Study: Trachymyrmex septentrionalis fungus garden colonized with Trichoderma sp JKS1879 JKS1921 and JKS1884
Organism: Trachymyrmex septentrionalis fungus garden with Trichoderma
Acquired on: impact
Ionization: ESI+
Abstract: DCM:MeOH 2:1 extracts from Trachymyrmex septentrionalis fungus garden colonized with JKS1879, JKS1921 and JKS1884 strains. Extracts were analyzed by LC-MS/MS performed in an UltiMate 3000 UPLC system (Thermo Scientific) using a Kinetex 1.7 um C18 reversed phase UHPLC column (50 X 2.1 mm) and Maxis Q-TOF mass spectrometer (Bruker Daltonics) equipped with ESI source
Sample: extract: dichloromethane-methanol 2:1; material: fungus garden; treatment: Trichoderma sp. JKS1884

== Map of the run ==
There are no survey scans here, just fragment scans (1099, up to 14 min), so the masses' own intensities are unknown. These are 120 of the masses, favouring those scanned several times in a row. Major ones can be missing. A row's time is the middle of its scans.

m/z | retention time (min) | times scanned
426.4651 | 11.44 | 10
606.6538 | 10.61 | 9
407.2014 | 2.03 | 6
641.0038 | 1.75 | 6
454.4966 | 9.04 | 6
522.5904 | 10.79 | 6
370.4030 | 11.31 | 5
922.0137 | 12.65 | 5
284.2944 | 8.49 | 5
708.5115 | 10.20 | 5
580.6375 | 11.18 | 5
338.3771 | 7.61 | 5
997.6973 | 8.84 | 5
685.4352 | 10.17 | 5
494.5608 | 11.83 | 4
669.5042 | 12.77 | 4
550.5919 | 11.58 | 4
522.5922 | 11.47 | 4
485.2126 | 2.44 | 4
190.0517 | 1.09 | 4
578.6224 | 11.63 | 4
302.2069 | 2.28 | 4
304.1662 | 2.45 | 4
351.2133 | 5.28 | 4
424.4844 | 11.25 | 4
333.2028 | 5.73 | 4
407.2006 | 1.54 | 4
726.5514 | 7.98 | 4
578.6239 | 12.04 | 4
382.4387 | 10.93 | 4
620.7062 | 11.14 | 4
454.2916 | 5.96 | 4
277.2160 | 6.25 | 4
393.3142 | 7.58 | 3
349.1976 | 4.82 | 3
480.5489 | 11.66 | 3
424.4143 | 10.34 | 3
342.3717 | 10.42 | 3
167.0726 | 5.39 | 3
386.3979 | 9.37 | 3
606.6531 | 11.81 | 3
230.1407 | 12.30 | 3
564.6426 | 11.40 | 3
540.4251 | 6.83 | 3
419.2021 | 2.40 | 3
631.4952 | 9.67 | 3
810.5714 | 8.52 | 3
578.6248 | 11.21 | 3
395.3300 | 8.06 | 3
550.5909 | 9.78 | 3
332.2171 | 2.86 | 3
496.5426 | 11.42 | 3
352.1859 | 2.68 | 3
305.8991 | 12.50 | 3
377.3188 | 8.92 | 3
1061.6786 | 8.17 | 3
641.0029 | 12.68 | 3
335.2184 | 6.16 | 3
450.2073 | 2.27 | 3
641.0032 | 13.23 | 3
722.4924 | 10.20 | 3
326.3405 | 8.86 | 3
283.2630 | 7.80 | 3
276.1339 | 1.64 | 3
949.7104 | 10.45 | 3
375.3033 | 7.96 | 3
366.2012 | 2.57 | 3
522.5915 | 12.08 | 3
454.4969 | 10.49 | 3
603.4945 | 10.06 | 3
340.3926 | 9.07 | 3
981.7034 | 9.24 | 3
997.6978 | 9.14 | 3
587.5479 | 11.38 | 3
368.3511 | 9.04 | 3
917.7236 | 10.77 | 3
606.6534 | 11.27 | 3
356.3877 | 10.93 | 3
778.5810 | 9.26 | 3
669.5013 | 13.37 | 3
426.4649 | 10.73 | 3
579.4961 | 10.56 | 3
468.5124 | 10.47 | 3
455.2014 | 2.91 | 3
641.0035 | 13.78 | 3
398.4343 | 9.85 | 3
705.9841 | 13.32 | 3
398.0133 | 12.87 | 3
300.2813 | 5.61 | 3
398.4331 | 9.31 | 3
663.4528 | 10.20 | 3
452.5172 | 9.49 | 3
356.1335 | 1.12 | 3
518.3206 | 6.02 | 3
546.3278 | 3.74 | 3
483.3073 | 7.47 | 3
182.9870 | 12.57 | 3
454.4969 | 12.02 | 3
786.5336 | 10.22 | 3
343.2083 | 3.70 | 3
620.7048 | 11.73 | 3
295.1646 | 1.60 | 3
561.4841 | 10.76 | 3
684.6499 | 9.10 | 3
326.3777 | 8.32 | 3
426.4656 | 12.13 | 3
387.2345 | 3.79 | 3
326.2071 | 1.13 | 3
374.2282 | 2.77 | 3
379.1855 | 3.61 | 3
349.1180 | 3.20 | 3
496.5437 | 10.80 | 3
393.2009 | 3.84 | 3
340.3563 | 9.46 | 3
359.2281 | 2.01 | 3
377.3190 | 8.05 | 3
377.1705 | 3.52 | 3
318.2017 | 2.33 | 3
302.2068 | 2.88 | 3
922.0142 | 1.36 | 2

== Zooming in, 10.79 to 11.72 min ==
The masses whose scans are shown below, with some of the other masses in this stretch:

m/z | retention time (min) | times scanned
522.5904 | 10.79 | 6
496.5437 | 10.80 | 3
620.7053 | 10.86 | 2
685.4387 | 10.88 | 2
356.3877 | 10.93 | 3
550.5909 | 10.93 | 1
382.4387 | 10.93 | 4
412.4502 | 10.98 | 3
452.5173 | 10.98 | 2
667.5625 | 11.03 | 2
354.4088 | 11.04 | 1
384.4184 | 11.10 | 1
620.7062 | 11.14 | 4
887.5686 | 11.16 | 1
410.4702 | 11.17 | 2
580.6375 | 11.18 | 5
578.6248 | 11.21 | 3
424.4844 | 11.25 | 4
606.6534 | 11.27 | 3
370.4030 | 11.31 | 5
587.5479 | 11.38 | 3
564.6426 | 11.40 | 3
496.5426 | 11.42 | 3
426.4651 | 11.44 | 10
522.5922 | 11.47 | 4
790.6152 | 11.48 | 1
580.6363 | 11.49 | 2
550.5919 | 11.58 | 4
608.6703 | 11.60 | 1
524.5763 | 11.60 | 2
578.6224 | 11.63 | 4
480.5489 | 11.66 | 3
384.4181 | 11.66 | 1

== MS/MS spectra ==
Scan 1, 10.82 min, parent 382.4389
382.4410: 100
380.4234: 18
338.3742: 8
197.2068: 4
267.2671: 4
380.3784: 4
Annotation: Tentative composition C26H56N+. A better scan would help confirm this.

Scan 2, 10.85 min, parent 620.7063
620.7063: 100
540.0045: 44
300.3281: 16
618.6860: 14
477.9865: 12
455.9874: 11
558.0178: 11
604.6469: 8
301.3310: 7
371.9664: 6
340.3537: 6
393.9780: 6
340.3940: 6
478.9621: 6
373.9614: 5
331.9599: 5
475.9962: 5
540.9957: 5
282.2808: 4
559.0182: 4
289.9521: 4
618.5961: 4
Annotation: Reads as inorganic or metal-containing ion. A better scan would help confirm this. Estimated probability 0.77.

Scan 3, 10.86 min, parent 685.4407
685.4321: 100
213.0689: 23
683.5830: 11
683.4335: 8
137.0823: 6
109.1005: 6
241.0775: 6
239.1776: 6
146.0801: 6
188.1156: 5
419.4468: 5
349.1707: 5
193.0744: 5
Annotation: Reads as siloxane background ion. A better scan would help confirm this. Estimated probability 0.85.

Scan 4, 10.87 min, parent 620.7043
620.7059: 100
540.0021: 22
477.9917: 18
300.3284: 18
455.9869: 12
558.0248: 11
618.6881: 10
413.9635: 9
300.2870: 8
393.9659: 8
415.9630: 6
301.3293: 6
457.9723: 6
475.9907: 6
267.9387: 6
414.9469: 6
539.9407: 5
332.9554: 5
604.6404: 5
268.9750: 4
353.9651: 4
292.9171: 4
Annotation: Reads as inorganic or metal-containing ion. A better scan would help confirm this. Estimated probability 0.78.

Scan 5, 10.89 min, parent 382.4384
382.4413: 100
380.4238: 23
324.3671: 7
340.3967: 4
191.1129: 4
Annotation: Ion formula C26H56N+; adduct and structure open. A better scan would help confirm this.

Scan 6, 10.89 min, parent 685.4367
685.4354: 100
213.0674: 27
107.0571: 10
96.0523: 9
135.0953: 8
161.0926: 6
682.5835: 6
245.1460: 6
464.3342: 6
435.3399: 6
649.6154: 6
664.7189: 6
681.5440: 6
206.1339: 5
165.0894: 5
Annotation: Reads as siloxane background ion. A better scan would help confirm this. Estimated probability 0.93.

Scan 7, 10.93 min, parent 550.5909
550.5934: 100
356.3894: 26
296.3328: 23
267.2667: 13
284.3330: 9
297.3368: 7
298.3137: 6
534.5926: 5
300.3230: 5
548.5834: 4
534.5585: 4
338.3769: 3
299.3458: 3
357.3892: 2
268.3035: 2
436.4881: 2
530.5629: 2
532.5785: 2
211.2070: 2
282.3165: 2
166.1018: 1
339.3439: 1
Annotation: Tentative composition C37H76NO+. A better scan would help confirm this. Estimated probability 0.72.
Fragment ions: 211.2070 C14H27O+; 268.3035 C18H38N+; 282.3165 C19H40N+; 284.3330 C19H42N+; 296.3328 C20H42N+; 298.3137 C19H40NO+; 356.3894 C23H50NO+ (loss of C14H26); 436.4881 C30H62N+ (loss of C7H14O); 550.5934 C37H76NO+ (precursor)

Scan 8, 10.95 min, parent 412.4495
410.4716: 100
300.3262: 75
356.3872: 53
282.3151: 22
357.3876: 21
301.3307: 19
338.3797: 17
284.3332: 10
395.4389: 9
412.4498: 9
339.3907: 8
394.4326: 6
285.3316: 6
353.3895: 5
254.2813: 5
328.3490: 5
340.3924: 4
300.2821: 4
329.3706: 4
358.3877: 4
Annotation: Tentative composition C27H58NO+. A better scan would help confirm this.

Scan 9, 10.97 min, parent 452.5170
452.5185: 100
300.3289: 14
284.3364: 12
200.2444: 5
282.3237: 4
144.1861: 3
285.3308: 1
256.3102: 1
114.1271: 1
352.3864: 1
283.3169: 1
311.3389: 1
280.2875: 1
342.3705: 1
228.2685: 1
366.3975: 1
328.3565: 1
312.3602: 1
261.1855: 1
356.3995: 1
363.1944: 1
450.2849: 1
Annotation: Ion formula C31H66N+; adduct and structure open. A better scan would help confirm this.

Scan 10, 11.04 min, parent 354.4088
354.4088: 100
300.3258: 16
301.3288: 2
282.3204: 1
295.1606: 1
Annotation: Tentative composition C24H52N+. A better scan would help confirm this.

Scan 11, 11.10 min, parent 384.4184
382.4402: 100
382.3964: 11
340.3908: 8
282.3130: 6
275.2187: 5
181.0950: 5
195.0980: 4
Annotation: Tentative composition C25H54NO+. A better scan would help confirm this. Much of the strong signal is not assigned to this ion.

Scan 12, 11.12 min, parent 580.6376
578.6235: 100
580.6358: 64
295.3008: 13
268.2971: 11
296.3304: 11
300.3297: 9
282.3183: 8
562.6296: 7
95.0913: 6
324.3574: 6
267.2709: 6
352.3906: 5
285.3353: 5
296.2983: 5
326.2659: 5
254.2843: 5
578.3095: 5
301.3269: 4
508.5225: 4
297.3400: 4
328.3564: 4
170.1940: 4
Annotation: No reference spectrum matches. Formula candidates: C39H82NO+, score 0.80. Top candidate: [M+H]+ of C39H81NO. Assuming C39H82NO+: assigned product ions: 562.6296 C39H80N+, 300.3297 C19H42NO+, 296.3304 C20H42N+, 295.3008 C20H39O+, 282.3183 C19H40N+, 267.2709 C18H35O+, 254.2843 C17H36N+.

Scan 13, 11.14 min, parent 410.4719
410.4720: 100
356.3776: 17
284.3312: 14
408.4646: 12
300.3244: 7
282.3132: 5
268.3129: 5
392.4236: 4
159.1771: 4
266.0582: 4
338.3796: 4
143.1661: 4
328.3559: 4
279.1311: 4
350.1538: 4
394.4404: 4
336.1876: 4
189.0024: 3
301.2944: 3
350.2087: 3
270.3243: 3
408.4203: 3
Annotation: Ion formula C28H60N+; adduct and structure open. A better scan would help confirm this.

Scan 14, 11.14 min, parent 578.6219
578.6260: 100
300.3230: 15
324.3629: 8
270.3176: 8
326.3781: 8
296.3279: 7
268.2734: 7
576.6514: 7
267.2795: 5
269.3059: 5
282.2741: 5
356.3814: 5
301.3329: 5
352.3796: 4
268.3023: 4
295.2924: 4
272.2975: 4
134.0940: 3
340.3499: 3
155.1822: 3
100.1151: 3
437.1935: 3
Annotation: Tentative composition C39H80NO+.

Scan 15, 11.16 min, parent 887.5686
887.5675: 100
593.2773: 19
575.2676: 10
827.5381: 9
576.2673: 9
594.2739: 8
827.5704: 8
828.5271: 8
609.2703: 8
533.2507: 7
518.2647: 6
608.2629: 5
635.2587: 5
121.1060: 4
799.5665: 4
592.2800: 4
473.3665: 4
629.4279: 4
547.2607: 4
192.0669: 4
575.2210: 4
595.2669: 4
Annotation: Tentative composition C55H75N4O6+. Estimated probability 0.53.
Possible structures for C55H74N4O6 [M+H]+ (probability): C=CC1=C(C)c2cc3[nH]c(c4c5[nH]c(cc6nc(cc1n2)C(CO)=C6CC)c(C)c5C(O)=C4C(=O)OC)C(CCC(=O)OCC=C(C)CCCC(C)CCCC(C)CCCC(C)C)C3C (17%); CCC1=C(C)c2cc3[nH]c(cc4nc(c5c6[nH]c(cc1n2)c(C)c6C(=O)C5C(=O)OC)C(CCC(=O)OCC=C(C)CCCC(C)CCCC(C)CCCC(C)C)C4C)c(C)c3C(C)=O (6%); Bacteriochlorophyll B, CC=C1c2cc3[nH]c4c(c3C)C(=O)C(C(=O)OC)c4c3nc(cc4[nH]c(cc(n2)C1C)c(C(C)=O)c4C)C(C)C3CCC(=O)OCC=C(C)CCCC(C)CCCC(C)CCCC(C)C (3%); other (74%)
Fragment ions: 192.0669 C10H10NO3+; 518.2647 C30H36N3O5+; 533.2507 C34H33N2O4+; 575.2210 C35H31N2O6+; 575.2676 C35H35N4O4+; 576.2673 C36H36N2O5+•; 592.2800 C36H38N3O5+; 593.2773 C35H37N4O5+; 594.2739 C36H38N2O6+•; 595.2669 C35H37N3O6+•; 608.2629 C35H36N4O6+•; 609.2703 C35H37N4O6+; 827.5381 C54H71N2O5+ (loss of CH4N2O); 828.5271 C54H70NO6+ (loss of CH5N3); 887.5675 C55H75N4O6+ (precursor)

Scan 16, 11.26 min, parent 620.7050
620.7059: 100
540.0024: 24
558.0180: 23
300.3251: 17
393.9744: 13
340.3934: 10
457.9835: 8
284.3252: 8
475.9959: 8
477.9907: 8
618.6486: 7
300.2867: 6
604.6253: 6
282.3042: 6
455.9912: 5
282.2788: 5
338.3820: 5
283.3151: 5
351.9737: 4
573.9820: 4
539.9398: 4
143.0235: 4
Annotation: Reads as inorganic or metal-containing ion. A better scan would help confirm this. Estimated probability 0.73.

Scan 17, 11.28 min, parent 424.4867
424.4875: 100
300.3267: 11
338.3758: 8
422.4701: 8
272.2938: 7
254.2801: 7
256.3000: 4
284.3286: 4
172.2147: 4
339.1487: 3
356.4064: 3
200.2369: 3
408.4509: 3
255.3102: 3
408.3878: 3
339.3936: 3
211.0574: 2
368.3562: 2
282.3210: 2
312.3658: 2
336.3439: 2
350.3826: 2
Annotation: Tentative composition C29H62N+.

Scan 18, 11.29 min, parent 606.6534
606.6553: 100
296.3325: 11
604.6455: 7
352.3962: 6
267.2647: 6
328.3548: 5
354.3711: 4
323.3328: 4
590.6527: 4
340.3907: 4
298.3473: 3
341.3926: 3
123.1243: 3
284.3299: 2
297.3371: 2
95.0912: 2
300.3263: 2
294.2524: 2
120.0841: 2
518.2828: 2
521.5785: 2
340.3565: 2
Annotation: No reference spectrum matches. Formula candidates: C41H84NO+, score 0.20.

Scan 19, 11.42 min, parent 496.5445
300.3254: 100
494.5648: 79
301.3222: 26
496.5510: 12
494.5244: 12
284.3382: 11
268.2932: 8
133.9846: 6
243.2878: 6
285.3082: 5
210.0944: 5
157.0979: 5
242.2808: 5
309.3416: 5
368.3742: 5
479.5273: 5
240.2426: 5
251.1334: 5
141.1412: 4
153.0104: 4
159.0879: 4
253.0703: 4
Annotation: Tentative composition C33H70NO+.

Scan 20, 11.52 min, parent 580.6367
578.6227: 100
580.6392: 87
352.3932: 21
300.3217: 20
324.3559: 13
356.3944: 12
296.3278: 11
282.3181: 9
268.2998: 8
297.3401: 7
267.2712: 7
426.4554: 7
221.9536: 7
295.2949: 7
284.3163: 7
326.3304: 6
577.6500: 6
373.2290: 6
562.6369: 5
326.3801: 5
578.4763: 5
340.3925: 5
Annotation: Tentative composition C39H82NO+.

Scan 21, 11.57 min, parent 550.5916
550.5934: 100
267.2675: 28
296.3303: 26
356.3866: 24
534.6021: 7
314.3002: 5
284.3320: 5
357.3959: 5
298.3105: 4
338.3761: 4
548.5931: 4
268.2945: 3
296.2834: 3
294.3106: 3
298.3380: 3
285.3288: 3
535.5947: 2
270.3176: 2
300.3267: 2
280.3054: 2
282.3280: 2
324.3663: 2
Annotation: Tentative composition C37H76NO+. A better scan would help confirm this.

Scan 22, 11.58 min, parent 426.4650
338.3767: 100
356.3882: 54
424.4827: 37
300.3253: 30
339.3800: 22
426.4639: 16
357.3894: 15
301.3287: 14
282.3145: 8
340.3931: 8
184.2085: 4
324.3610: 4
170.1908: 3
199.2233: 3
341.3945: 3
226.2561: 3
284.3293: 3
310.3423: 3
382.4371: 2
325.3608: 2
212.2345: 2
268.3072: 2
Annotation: Tentative composition C28H60NO+. A better scan would help confirm this.

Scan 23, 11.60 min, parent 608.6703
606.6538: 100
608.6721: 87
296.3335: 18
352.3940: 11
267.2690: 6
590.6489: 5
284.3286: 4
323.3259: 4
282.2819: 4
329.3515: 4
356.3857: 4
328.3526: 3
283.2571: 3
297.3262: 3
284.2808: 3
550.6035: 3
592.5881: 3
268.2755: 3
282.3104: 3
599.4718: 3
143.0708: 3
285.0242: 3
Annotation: Ion formula C41H86NO+; adduct and structure open.

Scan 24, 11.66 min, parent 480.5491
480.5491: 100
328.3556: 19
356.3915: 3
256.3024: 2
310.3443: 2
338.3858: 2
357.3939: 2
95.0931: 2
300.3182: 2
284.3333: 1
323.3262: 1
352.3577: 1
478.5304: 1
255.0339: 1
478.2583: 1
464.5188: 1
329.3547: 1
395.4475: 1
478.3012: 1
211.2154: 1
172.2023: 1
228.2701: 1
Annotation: Tentative composition C33H70N+.

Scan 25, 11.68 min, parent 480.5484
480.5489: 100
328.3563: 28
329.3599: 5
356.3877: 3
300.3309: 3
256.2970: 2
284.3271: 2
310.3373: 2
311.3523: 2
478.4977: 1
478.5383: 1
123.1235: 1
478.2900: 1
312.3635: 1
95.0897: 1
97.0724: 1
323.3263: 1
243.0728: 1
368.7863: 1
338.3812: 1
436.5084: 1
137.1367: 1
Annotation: Tentative composition C33H70N+. A better scan would help confirm this.

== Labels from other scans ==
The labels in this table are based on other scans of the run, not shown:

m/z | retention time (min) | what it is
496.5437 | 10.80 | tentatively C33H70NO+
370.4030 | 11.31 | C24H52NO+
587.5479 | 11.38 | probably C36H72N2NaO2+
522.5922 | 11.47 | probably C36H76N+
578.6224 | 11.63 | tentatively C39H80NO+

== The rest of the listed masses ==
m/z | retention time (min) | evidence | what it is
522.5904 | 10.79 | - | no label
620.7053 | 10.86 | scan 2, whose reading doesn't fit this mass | no label
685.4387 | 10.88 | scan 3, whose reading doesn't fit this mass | no label
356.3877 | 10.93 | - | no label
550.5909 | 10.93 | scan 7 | tentatively C37H76NO+
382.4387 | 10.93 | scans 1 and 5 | tentatively C26H56N+
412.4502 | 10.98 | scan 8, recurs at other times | tentatively C27H58NO+ (perhaps background, or a peak's tail)
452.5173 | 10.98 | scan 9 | probably C31H66N+
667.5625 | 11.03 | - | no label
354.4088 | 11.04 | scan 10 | tentatively C24H52N+
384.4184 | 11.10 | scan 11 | tentatively C25H54NO+ (the spectrum may be mixed)
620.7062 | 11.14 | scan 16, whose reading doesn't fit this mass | no label
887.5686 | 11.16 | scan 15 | tentatively C55H75N4O6+
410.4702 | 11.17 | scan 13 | probably C28H60N+
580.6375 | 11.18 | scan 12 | no label
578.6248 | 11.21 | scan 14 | tentatively C39H80NO+
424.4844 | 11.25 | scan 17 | tentatively C29H62N+
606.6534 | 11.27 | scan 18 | no label
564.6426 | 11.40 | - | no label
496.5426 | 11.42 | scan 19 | tentatively C33H70NO+
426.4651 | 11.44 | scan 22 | tentatively C28H60NO+
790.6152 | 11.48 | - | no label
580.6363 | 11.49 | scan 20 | tentatively C39H82NO+
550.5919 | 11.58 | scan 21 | tentatively C37H76NO+
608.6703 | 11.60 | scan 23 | probably C41H86NO+
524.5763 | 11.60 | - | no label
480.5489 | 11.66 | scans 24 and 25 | tentatively C33H70N+
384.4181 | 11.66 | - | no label